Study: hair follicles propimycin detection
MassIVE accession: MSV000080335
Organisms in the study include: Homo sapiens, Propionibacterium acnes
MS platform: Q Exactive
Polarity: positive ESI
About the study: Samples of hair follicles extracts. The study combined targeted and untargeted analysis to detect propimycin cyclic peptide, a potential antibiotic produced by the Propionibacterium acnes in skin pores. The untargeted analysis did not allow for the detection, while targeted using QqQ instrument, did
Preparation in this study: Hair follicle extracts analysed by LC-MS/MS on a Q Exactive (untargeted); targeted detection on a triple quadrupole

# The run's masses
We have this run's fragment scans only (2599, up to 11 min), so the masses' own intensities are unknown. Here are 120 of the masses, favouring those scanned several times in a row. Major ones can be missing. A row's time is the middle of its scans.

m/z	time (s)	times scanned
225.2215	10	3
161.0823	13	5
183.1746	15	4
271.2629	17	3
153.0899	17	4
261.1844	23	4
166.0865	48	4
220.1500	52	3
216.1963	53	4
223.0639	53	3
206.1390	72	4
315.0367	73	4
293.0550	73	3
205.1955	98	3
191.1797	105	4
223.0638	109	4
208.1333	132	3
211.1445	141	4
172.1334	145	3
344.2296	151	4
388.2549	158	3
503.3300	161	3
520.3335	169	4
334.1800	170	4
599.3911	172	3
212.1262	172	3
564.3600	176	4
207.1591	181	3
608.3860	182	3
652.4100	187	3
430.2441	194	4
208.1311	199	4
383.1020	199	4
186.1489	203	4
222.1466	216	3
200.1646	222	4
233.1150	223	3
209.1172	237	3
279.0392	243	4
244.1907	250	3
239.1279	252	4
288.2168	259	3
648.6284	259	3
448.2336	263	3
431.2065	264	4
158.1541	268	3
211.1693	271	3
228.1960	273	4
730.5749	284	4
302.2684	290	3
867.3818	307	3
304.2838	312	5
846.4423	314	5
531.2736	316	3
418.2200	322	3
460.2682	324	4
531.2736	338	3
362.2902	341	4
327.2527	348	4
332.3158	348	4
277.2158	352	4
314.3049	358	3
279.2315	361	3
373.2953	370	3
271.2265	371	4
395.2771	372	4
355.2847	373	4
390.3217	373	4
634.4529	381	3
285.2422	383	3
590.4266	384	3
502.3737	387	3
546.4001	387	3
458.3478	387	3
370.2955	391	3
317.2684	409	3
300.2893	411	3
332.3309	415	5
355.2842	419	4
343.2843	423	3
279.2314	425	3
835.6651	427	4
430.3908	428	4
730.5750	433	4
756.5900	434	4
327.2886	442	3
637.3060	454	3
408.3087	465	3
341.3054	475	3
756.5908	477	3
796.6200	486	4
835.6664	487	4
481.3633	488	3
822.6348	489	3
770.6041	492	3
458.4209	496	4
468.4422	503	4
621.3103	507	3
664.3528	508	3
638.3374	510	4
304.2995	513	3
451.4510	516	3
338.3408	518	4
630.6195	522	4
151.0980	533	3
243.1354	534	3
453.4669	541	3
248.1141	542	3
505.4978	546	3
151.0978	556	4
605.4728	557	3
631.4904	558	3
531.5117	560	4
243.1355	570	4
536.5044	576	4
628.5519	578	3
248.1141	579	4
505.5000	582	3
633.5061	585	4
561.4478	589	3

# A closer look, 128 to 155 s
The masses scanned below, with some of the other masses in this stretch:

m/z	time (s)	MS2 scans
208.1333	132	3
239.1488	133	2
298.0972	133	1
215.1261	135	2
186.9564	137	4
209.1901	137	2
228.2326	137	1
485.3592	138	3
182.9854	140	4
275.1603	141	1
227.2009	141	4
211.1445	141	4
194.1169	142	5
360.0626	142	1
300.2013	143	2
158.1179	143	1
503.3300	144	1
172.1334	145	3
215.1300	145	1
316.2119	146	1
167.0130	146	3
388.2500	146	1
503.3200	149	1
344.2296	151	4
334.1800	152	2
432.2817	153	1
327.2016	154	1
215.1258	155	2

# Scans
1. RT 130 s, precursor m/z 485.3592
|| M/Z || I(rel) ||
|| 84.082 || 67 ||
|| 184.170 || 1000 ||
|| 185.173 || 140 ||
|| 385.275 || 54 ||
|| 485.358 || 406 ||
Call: Best ion formula, uncertain: C26H49N2O6+. Confidence 0.50.
Assigned peaks: 84.082: C5H10N+; 184.170: C11H22NO+; 385.275: C25H37O3+; 485.358: precursor
Ranked candidates for C26H48N2O6 [M+H]+: CC1(C)CC(O)CC(C)(C)N1CCOC(=O)CCC(=O)OCCN1C(C)(C)CC(O)CC1(C)C (in silico): 0.16; other: 0.84

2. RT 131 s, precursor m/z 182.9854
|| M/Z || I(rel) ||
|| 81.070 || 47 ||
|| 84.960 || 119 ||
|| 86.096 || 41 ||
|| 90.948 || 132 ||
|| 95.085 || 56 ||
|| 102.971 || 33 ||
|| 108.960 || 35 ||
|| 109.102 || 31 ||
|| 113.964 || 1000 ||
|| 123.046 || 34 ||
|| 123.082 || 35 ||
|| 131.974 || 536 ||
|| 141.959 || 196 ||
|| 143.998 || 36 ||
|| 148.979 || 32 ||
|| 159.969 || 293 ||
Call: Reads as inorganic or metal-containing ion. Confidence 0.80.

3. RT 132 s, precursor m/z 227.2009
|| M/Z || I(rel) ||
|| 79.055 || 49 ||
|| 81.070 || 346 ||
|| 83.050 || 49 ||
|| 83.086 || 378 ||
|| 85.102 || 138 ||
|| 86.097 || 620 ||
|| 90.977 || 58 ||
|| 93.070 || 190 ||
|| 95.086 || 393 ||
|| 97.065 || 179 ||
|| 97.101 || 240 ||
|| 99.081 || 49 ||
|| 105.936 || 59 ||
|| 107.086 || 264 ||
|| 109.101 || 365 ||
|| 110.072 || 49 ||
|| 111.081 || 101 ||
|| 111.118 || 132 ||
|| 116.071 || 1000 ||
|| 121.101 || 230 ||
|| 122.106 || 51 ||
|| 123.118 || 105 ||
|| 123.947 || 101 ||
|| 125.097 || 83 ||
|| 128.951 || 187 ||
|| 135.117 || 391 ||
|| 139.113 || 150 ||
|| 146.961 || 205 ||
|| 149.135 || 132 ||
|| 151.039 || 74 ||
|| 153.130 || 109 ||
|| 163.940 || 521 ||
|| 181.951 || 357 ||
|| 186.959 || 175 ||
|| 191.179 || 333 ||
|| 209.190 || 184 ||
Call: Losses from the precursor: H2O to 209.190, 2 H2O to 191.179. Low-mass fragments fit 125.097 C8H13O+, 111.081 C7H11O+, 109.101 C8H13+, 97.101 C7H13+, 95.086 C7H11+, 85.102 C6H13+, 83.086 C6H11+, 81.070 C6H9+. No confident formula. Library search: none.

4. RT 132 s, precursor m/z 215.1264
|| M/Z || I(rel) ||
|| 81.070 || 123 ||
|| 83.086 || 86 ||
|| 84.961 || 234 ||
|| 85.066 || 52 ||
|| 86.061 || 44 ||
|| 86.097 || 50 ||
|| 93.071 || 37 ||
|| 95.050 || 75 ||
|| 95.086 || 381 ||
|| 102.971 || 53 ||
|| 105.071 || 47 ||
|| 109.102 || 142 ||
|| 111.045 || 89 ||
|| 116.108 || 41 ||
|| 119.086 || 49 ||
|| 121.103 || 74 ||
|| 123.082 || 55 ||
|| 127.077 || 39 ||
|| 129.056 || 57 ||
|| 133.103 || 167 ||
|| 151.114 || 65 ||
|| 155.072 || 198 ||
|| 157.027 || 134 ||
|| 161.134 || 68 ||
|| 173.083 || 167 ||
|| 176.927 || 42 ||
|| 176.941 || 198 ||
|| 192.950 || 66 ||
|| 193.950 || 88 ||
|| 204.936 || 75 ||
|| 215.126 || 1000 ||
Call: Low-mass fragments fit 95.086 C7H11+, 86.097 C5H12N+, 81.070 C6H9+. No confident formula. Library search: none.

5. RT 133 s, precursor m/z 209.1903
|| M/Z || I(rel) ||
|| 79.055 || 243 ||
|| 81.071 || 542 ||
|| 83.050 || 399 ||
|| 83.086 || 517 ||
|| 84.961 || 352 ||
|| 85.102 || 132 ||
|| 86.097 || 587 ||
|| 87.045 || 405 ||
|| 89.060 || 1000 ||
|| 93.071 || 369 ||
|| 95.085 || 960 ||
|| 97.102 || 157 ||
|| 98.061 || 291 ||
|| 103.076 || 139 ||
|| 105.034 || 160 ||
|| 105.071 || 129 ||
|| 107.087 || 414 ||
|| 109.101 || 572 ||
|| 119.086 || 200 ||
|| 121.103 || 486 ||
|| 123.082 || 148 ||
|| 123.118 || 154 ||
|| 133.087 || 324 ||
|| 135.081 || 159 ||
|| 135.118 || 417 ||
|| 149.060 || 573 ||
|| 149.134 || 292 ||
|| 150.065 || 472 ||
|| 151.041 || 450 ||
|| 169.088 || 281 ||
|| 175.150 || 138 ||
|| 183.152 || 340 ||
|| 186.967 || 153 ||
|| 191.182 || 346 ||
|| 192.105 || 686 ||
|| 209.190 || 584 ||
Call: Low-mass fragments fit 109.101 C8H13+, 95.085 C7H11+, 93.071 C7H9+, 85.102 C6H13+, 83.086 C6H11+, 81.071 C6H9+, 79.055 C6H7+. No confident formula. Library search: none.

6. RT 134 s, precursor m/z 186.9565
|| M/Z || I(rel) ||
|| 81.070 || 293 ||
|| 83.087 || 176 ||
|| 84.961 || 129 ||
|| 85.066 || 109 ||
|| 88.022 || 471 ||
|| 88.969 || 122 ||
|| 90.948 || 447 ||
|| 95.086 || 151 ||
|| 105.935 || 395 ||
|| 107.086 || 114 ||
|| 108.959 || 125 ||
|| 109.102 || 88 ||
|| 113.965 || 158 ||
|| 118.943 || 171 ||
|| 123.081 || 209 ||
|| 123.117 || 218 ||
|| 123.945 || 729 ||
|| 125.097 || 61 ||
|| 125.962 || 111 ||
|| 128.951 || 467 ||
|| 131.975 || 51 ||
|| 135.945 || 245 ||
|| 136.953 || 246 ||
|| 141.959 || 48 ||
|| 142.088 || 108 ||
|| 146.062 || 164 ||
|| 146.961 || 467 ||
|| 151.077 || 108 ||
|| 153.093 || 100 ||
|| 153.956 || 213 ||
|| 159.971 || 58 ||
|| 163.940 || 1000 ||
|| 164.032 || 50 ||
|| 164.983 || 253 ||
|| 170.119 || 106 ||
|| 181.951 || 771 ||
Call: Reads as inorganic or metal-containing ion. Confidence 0.80.

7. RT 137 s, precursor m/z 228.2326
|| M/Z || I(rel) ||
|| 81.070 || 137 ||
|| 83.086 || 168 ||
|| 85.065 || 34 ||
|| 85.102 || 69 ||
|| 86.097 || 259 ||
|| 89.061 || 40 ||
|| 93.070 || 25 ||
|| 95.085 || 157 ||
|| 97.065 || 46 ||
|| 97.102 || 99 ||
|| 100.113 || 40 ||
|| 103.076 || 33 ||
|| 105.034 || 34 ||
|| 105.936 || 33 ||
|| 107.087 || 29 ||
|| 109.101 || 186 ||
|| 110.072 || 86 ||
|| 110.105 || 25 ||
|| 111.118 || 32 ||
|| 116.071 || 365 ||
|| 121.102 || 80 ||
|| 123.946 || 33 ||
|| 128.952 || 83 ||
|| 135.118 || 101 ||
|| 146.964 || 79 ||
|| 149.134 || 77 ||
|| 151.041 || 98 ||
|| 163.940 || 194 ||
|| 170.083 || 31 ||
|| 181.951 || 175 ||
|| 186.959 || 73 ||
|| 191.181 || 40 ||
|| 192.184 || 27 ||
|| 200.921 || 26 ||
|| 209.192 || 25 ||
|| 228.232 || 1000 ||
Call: Best ion formula, uncertain: C14H30NO+.

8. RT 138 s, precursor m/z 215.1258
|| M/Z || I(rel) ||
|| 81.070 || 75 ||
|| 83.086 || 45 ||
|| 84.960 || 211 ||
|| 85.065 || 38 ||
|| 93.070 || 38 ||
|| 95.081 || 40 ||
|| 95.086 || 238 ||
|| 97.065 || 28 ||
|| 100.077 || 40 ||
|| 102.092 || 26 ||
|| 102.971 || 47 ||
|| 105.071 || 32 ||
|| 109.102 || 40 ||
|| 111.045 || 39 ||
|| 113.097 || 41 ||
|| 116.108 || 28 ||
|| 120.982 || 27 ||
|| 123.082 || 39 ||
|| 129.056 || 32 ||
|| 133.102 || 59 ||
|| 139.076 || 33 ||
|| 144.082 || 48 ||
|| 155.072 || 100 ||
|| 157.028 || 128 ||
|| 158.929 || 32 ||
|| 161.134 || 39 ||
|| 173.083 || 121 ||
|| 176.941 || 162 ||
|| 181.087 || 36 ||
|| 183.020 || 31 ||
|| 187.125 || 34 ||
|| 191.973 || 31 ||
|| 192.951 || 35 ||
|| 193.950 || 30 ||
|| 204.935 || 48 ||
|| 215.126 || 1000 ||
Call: Best ion formula, uncertain: C9H20NaO4+. The call may need more than this one scan.

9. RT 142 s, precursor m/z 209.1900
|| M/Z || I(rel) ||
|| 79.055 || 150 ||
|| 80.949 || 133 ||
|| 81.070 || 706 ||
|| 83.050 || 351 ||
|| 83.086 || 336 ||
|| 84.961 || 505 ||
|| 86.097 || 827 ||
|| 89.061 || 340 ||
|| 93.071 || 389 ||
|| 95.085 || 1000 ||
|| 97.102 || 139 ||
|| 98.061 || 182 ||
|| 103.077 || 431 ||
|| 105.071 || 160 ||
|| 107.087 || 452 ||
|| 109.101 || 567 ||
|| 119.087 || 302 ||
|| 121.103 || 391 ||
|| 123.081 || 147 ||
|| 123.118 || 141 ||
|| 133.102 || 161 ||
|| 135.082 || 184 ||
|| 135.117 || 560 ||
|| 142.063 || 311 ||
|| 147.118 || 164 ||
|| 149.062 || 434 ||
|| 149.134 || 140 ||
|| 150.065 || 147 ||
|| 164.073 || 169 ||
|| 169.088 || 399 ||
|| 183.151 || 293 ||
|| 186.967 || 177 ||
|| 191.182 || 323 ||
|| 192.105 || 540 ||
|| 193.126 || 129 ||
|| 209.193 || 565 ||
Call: Low-mass fragments fit 123.081 C8H11O+, 109.101 C8H13+, 107.087 C8H11+, 97.102 C7H13+, 95.085 C7H11+, 93.071 C7H9+, 83.086 C6H11+, 83.050 C5H7O+, 81.070 C6H9+, 79.055 C6H7+. No confident formula. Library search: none.

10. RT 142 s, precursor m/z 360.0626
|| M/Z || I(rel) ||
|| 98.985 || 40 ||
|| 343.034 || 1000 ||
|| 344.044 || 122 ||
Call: Candidate ion formulas, none certain: C14H15N3NaO5S+, score 0.16; C17H15NO6P+, score 0.10. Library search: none.

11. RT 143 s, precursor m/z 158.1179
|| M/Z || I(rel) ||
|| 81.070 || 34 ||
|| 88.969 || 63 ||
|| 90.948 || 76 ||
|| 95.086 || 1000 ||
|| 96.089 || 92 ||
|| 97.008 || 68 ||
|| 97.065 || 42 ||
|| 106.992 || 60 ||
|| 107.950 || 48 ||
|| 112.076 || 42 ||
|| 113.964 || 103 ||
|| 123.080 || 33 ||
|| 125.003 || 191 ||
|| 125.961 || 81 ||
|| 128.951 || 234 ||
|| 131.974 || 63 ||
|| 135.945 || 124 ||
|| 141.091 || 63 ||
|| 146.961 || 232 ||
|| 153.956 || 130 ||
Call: Likely formula C8H12O2 ([M+NH4]+, ion C8H16NO2+). Much of the strong signal is not assigned to this ion.

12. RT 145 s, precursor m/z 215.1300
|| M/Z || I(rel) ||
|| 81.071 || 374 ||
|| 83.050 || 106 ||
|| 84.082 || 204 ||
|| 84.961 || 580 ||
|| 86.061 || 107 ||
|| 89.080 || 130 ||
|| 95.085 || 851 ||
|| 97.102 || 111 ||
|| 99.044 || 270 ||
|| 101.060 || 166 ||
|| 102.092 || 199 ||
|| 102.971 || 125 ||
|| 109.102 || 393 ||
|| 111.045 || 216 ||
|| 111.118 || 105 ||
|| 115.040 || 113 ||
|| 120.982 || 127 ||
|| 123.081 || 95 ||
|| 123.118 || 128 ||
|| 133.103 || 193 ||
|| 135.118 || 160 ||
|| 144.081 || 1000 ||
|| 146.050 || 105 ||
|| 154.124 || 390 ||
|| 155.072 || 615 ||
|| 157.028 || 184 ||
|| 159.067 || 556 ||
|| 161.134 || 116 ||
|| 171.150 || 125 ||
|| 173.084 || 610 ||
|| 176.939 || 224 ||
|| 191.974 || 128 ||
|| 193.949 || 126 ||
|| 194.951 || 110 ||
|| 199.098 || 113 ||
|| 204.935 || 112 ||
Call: Losses from the precursor: C3H6 to 173.084, C4H8 to 159.067. Low-mass fragments fit 144.081 C10H10N+, 123.081 C8H11O+, 115.040 C5H7O3+, 111.118 C8H15+, 111.045 C6H7O2+, 101.060 C5H9O2+, 97.102 C7H13+, 95.085 C7H11+, 84.082 C5H10N+, 83.050 C5H7O+, 81.071 C6H9+. Candidate ion formulas, none certain: C12H15N4+, score 0.08. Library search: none.

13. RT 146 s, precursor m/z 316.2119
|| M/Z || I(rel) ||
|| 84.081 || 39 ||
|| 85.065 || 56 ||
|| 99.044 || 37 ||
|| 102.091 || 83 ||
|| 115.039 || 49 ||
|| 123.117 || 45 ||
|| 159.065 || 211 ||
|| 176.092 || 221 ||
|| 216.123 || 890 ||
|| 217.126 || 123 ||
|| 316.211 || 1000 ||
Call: Tentatively COC(=O)CCC(=O)OCCN1C(C)(C)CC(O)CC1(C)C (C16H29NO5, [M+H]+). Confidence 0.66.
Assigned peaks: 84.081: C5H10N+; 85.065: C5H9O+; 99.044: C5H7O2+; 102.091: C5H12NO+; 115.039: C5H7O3+; 159.065: C7H11O4+; 176.092: C7H14NO4+; 216.123: C10H18NO4+; 316.211: precursor
Ranked candidates for C16H29NO5 [M+H]+: COC(=O)CCC(=O)OCCN1C(C)(C)CC(O)CC1(C)C: 0.66; C=C(CC(=O)OC)OOCCN1C(C)(C)CC(O)CC1(C)C: 0.06; COC(=O)CCC(=O)OCCN1C(C)(C)CCC(O)C1(C)C: 0.03; other: 0.25

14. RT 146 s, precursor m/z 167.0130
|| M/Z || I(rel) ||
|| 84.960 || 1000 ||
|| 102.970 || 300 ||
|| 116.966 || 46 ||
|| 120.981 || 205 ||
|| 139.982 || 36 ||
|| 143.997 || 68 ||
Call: Reads as inorganic or metal-containing ion. Confidence 0.80.

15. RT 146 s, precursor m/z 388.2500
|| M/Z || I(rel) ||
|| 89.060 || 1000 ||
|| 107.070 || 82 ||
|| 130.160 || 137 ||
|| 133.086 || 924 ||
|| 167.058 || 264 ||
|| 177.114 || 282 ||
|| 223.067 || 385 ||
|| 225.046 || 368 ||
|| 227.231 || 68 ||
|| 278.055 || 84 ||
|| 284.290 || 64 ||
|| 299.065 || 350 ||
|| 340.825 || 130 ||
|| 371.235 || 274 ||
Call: Reads as siloxane background ion. Confidence 0.95.

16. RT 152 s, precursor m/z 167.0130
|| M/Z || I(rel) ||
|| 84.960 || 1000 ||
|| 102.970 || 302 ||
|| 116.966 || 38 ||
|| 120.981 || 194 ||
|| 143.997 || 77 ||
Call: Reads as inorganic or metal-containing ion. Confidence 0.80.

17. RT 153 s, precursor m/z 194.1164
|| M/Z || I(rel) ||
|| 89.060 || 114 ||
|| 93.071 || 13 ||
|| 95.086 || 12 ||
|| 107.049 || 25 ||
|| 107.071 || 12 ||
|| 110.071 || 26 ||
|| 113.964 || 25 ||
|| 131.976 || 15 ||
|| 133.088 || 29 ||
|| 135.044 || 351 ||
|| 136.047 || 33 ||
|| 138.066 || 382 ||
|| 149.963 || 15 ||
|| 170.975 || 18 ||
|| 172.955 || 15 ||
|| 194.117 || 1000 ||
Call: Best ion formula, uncertain: C11H16NO2+. A better scan would help confirm this. Confidence 0.81.
Assigned peaks: 107.049: C7H7O+ loss of C4H9NO; 135.044: C8H7O2+ loss of C3H9N; 194.117: precursor

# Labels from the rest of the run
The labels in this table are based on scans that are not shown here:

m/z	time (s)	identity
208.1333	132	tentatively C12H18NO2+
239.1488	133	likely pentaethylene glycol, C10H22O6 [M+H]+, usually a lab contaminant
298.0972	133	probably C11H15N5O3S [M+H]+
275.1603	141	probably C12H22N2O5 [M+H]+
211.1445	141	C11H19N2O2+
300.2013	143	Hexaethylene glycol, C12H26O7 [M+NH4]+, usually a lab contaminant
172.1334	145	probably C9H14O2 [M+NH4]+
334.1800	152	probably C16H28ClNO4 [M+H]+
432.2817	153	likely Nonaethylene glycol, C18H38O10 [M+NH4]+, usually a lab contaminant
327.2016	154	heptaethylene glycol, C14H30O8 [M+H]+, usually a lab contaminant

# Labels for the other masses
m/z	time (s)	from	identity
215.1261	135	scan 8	tentatively C9H20NaO4+
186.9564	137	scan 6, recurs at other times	probably an inorganic or metal-containing ion (perhaps background, or a peak's tail)
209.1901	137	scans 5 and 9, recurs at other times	unknown (perhaps background, or a peak's tail)
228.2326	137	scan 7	tentatively C14H30NO+
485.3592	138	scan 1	tentatively C26H49N2O6+
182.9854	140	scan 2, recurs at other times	probably an inorganic or metal-containing ion (perhaps background, or a peak's tail)
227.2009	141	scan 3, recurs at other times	unknown (perhaps background, or a peak's tail)
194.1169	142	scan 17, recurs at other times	tentatively C11H16NO2+ (perhaps background, or a peak's tail)
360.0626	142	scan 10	unknown
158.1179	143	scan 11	probably C8H12O2 [M+NH4]+ (the spectrum may be mixed)
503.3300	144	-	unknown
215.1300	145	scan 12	unknown
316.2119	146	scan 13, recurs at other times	tentatively COC(=O)CCC(=O)OCCN1C(C)(C)CC(O)CC1(C)C, C16H29NO5 [M+H]+, usually a lab contaminant (perhaps background, or a peak's tail)
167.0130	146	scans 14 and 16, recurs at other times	probably an inorganic or metal-containing ion (perhaps background, or a peak's tail)
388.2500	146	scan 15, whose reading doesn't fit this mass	unknown
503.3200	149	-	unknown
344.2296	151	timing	probably [M+NH4]+ of the molecule that gives 327.2016 (heptaethylene glycol), usually a lab contaminant
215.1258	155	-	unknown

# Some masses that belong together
- At 154 s, 2 masses probably come from one molecule, heptaethylene glycol (C14H30O8), usually a lab contaminant: 327.2016 [M+H]+ and 344.2296 [M+NH4]+.